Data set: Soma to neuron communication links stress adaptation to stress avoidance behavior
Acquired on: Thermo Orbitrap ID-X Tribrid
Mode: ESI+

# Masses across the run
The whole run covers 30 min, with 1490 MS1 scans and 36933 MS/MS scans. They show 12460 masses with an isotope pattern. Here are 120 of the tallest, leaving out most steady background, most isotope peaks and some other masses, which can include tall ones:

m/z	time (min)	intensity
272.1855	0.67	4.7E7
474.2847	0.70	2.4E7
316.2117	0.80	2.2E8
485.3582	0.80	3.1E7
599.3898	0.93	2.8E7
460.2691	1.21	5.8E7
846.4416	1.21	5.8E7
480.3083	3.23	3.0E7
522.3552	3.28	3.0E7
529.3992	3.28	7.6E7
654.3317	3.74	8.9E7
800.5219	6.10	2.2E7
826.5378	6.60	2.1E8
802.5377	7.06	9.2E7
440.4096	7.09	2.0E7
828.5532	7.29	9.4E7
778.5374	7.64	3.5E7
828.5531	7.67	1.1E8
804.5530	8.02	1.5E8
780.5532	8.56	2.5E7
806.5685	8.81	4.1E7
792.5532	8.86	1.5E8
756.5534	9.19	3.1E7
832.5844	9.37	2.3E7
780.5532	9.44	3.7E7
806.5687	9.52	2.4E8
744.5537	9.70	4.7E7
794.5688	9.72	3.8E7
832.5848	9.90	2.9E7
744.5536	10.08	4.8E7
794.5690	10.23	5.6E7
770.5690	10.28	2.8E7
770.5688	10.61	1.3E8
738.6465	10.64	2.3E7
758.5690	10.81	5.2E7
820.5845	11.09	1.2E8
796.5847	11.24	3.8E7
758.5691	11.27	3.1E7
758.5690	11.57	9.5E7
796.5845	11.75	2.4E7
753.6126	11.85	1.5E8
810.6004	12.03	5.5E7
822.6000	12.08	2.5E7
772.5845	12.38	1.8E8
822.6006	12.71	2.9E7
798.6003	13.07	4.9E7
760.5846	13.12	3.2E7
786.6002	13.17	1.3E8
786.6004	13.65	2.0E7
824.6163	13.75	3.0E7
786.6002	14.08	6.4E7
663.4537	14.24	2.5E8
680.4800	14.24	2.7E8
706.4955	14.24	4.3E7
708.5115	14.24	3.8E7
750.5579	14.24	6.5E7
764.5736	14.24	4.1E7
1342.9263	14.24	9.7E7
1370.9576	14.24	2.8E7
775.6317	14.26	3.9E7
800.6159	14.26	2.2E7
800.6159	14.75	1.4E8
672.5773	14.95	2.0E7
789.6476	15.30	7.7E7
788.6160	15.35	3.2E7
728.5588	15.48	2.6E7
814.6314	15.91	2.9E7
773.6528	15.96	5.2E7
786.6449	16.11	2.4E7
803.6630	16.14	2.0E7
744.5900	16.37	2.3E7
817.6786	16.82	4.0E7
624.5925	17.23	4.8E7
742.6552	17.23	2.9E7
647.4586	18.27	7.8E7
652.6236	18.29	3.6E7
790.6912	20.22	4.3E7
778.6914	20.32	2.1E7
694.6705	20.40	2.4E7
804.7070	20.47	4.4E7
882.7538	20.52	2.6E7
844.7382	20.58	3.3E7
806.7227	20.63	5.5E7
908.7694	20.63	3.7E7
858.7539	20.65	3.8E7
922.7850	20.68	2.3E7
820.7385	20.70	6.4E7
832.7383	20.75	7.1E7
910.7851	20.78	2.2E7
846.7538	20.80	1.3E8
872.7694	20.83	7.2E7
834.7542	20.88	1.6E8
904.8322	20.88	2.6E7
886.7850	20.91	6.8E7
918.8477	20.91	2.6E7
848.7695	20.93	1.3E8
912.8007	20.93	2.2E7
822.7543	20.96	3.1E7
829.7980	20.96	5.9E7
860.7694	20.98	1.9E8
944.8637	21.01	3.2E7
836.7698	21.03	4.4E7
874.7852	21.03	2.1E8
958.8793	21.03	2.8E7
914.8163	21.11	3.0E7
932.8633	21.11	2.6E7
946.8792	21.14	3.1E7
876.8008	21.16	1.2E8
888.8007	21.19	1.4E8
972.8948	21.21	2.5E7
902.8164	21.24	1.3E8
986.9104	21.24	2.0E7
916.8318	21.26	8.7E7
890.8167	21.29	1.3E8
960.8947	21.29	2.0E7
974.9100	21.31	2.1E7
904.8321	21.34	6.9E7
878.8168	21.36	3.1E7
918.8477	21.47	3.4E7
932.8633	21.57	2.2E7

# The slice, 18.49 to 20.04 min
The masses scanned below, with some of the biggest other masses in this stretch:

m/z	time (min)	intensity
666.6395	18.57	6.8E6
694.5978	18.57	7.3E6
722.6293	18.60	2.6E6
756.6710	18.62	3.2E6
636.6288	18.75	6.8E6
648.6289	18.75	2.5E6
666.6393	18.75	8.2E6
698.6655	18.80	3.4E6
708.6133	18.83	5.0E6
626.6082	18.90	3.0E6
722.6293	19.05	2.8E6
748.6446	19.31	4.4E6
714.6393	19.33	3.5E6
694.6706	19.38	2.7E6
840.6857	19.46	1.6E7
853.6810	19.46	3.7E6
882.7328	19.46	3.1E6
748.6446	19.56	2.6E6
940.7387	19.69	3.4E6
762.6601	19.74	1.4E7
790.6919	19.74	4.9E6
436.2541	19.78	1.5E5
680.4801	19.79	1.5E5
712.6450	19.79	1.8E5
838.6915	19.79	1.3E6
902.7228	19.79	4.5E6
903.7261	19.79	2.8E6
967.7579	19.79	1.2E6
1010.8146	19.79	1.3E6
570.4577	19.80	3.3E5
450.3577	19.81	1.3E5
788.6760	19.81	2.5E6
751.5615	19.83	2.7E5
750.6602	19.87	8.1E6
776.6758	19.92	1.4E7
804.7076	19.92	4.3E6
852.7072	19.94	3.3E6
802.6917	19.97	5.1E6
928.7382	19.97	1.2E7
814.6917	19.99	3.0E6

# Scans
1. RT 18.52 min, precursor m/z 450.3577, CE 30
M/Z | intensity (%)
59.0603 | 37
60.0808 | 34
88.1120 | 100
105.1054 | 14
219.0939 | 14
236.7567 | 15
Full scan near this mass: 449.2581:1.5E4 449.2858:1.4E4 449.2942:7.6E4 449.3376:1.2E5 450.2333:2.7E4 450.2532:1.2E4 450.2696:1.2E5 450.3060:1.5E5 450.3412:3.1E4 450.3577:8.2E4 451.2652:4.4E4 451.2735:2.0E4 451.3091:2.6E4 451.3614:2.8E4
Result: By mass alone: 88.1120 C5H14N+, 60.0808 C3H10N+, 59.0603 C2H7N2+. The spectrum may be mixed.

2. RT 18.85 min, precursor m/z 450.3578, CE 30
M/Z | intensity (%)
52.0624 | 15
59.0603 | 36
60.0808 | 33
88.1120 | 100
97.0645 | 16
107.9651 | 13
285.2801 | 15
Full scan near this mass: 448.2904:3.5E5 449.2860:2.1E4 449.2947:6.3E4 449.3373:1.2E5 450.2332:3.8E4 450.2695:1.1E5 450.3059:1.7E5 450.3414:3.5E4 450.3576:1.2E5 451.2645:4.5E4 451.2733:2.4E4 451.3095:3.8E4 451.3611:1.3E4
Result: By mass alone: 97.0645 C6H9O+, 88.1120 C5H14N+, 60.0808 C3H10N+, 59.0603 C2H7N2+. The spectrum may be mixed.

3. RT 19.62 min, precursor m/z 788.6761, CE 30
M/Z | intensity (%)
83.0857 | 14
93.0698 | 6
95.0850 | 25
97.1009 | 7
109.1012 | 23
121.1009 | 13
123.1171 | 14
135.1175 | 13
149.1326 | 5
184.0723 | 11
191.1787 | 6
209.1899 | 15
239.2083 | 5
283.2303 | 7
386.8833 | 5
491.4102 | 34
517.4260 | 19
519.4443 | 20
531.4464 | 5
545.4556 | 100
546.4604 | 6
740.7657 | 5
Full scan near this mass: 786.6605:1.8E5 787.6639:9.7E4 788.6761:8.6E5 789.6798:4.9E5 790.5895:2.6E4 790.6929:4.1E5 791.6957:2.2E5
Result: Level 3: TG 46:4 | C49H86O6 | [M+NH4]+.
Peak formulas, by exact mass:
- 83.0857 = C6H11+
- 93.0698 = C7H9+
- 95.0850 = C7H11+
- 97.1009 = C7H13+
- 109.1012 = C8H13+
- 121.1009 = C9H13+
- 123.1171 = C9H15+
- 135.1175 = C10H15+
- 149.1326 = C11H17+
- 191.1787 = C14H23+
- 209.1899 = C14H25O+
- 545.4556 = C35H61O4+

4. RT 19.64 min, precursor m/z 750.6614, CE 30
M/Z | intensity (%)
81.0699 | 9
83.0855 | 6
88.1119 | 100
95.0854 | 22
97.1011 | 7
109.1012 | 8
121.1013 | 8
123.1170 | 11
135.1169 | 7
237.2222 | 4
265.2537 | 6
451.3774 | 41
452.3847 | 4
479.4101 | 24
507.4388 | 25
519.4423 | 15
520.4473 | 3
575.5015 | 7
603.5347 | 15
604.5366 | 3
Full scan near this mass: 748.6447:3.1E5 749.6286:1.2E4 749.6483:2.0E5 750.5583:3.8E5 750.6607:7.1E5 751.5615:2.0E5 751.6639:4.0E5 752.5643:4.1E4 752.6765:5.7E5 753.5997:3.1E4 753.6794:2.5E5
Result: Composition C46H88NO6+; not identified further.
Peak formulas, by exact mass:
- 81.0699 = C6H9+
- 83.0855 = C6H11+
- 95.0854 = C7H11+
- 97.1011 = C7H13+
- 109.1012 = C8H13+
- 121.1013 = C9H13+
- 123.1170 = C9H15+
- 135.1169 = C10H15+
- 451.3774 = C28H51O4+
- 479.4101 = C30H55O4+
- 507.4388 = C32H59O4+
- 575.5015 = C37H67O4+
- 603.5347 = C39H71O4+

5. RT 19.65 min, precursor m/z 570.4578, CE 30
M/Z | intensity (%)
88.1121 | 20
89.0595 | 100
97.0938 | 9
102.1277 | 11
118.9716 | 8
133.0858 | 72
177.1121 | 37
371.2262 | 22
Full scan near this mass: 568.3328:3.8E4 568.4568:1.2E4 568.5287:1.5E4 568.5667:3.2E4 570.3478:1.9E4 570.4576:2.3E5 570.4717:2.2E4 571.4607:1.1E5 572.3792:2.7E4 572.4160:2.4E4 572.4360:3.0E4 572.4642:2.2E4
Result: C29H64NO9+; most likely C29H60O9 as [M+NH4]+. No structure assigned.
Peak formulas, by exact mass:
- 89.0595 = C4H9O2+
- 133.0858 = C6H13O3+
- 177.1121 = C8H17O4+
- 371.2262 = C16H35O9+
Structure candidates for C29H60O9 [M+NH4]+, most likely first:
- CCCCCCCCCCCC(C)OCCOCCOCCOCCOCCOCCOCCOCCO, p=0.26
- CCCCCCCCCCCCCOCCOCCOCCOCCOCCOCCOCCOCCO, p=0.14
- CCCCCCCCCCC(CC)OCCOCCOCCOCCOCCOCCOCCOCCO (in silico), p=0.04
- CCCCCCC(CCCCCC)OCCOCCOCCOCCOCCOCCOCCOCCO (in silico), p=0.03
- other, p=0.53

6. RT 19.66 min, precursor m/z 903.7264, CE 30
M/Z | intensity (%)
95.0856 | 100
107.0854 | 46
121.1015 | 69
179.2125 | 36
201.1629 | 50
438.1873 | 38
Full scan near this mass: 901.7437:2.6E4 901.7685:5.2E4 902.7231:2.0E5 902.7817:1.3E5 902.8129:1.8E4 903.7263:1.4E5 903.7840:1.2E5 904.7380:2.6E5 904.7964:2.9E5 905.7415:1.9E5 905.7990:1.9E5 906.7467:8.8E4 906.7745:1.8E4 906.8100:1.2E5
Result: Best ion formula, uncertain: C58H96NO6+.

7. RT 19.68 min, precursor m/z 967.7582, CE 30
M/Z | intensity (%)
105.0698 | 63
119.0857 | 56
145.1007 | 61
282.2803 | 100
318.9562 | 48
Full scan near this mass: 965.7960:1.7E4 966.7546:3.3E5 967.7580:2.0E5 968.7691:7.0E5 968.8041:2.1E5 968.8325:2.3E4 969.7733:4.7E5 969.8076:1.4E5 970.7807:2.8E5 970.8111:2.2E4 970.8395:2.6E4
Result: Composition C63H100NO6+; not identified further. The selected precursor is its M+1 isotope peak.

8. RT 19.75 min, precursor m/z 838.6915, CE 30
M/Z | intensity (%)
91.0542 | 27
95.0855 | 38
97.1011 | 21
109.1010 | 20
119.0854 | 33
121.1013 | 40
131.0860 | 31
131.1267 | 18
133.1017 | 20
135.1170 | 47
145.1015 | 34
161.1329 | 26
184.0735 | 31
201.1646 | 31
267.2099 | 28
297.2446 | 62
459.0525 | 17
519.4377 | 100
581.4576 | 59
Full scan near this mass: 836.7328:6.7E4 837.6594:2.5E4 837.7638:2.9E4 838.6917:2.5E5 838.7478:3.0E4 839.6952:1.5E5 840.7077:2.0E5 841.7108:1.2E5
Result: By mass alone: 135.1170 C10H15+, 121.1013 C9H13+, 119.0854 C9H11+, 109.1010 C8H13+, 97.1011 C7H13+, 95.0855 C7H11+, 91.0542 C7H7+. Commonly read as 91.0542 (benzyl or tropylium), though other structures fit.

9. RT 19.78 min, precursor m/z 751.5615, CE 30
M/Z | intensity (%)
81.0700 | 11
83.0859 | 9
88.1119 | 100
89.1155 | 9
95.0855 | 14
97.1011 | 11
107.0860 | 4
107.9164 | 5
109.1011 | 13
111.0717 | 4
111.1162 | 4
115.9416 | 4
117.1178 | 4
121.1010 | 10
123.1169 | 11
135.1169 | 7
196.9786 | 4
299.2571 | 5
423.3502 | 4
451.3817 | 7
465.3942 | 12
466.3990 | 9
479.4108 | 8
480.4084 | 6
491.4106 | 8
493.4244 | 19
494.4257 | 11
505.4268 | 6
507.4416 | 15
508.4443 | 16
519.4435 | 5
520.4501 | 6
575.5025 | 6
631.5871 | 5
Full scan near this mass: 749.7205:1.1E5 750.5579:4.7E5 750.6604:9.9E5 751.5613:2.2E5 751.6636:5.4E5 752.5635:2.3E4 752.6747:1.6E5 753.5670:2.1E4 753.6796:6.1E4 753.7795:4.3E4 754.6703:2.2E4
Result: By mass alone: 135.1169 C10H15+, 123.1169 C9H15+, 121.1010 C9H13+, 109.1011 C8H13+, 97.1011 C7H13+, 95.0855 C7H11+, 88.1119 C5H14N+, 81.0700 C6H9+. The spectrum may be mixed.

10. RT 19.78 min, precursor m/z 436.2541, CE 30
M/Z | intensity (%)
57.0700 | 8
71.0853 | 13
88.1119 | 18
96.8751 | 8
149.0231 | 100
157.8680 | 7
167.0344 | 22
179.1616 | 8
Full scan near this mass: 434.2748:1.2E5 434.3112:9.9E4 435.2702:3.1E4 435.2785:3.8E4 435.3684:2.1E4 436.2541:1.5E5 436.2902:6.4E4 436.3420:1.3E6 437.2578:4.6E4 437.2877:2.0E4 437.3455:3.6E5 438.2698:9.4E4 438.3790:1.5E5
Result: By mass alone: 88.1119 C5H14N+, 71.0853 C5H11+, 57.0700 C4H9+. The spectrum may be mixed.

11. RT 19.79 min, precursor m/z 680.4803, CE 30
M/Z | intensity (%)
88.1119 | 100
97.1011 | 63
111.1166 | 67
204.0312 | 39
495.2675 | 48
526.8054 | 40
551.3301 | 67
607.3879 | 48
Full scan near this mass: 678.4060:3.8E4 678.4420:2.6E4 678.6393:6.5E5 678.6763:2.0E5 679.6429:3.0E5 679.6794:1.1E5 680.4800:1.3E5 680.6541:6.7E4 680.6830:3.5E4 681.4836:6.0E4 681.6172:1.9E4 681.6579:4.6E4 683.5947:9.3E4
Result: Composition C42H67NO4P+; not identified further. Another ion of the same compound would help confirm this.

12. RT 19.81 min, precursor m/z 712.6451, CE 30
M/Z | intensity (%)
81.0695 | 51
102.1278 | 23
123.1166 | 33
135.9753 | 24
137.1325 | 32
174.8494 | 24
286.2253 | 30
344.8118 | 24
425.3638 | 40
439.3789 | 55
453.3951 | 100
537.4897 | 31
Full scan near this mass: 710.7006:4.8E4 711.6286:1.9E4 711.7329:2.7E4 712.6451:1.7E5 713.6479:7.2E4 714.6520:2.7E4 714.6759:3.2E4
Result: Composition C43H86NO6+; not identified further.

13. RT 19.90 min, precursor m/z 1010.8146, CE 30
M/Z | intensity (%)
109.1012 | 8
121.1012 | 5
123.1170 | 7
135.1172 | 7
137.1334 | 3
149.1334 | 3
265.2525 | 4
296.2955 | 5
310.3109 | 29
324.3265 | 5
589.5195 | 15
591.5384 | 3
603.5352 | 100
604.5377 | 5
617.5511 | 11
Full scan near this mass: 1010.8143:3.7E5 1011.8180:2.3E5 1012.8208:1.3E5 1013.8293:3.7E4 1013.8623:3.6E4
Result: C59H113NO9P+; most likely C59H112NO9P as [M+H]+. No structure assigned.
Peak formulas, by exact mass:
- 109.1012 = C8H13+
- 121.1012 = C9H13+
- 123.1170 = C9H15+
- 135.1172 = C10H15+
- 265.2525 = C18H33O+
- 310.3109 = C20H40NO+
- 324.3265 = C21H42NO+
- 589.5195 = C38H69O4+
- 603.5352 = C39H71O4+
- 617.5511 = C40H73O4+
Structure candidates for C59H112NO9P [M+H]+, most likely first:
- CCCCCCCCC=CCCCCCCCC(=O)OCC(COP(=O)(O)OCCNC(=O)CCCCCCCCCCCCCCCCC)OC(=O)CCCCCCCC=CCCCCCCCC, p=0.44
- other, p=0.56

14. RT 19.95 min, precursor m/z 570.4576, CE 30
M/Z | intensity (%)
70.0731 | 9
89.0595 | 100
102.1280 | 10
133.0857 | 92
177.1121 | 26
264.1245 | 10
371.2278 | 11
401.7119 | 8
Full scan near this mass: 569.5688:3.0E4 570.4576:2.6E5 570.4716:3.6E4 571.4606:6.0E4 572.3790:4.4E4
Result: C29H64NO9+; most likely C29H60O9 as [M+NH4]+. No structure assigned.
Peak formulas, by exact mass:
- 89.0595 = C4H9O2+
- 133.0857 = C6H13O3+
- 177.1121 = C8H17O4+
- 371.2278 = C16H35O9+
Structure candidates for C29H60O9 [M+NH4]+, most likely first:
- CCCCCCCCCCCC(C)OCCOCCOCCOCCOCCOCCOCCOCCO, p=0.26
- CCCCCCCCCCCCCOCCOCCOCCOCCOCCOCCOCCOCCO, p=0.14
- CCCCCCCCCCC(CC)OCCOCCOCCOCCOCCOCCOCCOCCO (in silico), p=0.04
- CCCCCCC(CCCCCC)OCCOCCOCCOCCOCCOCCOCCOCCO (in silico), p=0.03
- other, p=0.53

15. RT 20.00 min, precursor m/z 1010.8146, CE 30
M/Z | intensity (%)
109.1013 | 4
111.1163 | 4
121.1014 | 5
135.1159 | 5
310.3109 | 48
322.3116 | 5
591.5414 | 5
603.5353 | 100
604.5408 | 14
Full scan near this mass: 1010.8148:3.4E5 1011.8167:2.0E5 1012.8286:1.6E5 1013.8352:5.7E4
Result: C59H113NO9P+; most likely C59H112NO9P as [M+H]+. No structure assigned. Class: Glycerophospholipids.
Peak formulas, by exact mass:
- 109.1013 = C8H13+
- 121.1014 = C9H13+
- 135.1159 = C10H15+
- 310.3109 = C20H40NO+
- 603.5353 = C39H71O4+
Structure candidates for C59H112NO9P [M+H]+, most likely first:
- CCCCCCCCC=CCCCCCCCC(=O)OCC(COP(=O)(O)OCCNC(=O)CCCCCCCCCCCCCCCCC)OC(=O)CCCCCCCC=CCCCCCCCC, p=0.44
- other, p=0.56

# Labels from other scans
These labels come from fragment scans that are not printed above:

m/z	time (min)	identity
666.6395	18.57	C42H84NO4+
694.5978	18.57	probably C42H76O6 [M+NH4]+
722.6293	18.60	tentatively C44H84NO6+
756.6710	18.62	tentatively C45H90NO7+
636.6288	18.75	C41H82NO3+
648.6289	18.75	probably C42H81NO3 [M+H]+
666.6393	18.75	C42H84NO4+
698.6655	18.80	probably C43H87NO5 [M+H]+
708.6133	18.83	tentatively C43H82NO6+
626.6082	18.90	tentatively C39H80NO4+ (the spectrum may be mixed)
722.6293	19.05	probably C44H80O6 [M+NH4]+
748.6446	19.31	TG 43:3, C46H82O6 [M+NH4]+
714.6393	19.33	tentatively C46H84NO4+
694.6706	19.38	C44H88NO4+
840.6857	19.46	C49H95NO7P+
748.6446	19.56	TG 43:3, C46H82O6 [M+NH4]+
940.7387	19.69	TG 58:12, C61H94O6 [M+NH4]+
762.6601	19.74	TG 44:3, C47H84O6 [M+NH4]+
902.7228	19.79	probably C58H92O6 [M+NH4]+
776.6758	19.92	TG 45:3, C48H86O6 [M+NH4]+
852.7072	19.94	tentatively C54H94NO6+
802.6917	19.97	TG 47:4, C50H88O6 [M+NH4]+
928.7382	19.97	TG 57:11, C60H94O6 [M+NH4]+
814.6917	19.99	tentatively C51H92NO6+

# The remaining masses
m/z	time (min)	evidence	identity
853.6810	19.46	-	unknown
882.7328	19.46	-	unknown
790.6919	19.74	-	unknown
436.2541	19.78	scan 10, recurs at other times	unknown (perhaps background, or a peak's tail)
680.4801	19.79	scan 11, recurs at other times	probably C42H67NO4P+ (perhaps background, or a peak's tail)
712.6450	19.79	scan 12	probably C43H86NO6+
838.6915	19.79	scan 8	unknown
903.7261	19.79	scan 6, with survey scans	probably an isotope peak of 902.7228
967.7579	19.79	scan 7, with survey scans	probably an isotope peak of 966.7545
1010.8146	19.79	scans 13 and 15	probably C59H112NO9P [M+H]+
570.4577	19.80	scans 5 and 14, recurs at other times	probably C29H60O9 [M+NH4]+ (perhaps background, or a peak's tail)
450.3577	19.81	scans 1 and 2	unknown
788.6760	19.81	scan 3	TG 46:4, C49H86O6 [M+NH4]+
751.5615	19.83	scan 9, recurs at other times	unknown (perhaps background, or a peak's tail)
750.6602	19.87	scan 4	C46H88NO6+
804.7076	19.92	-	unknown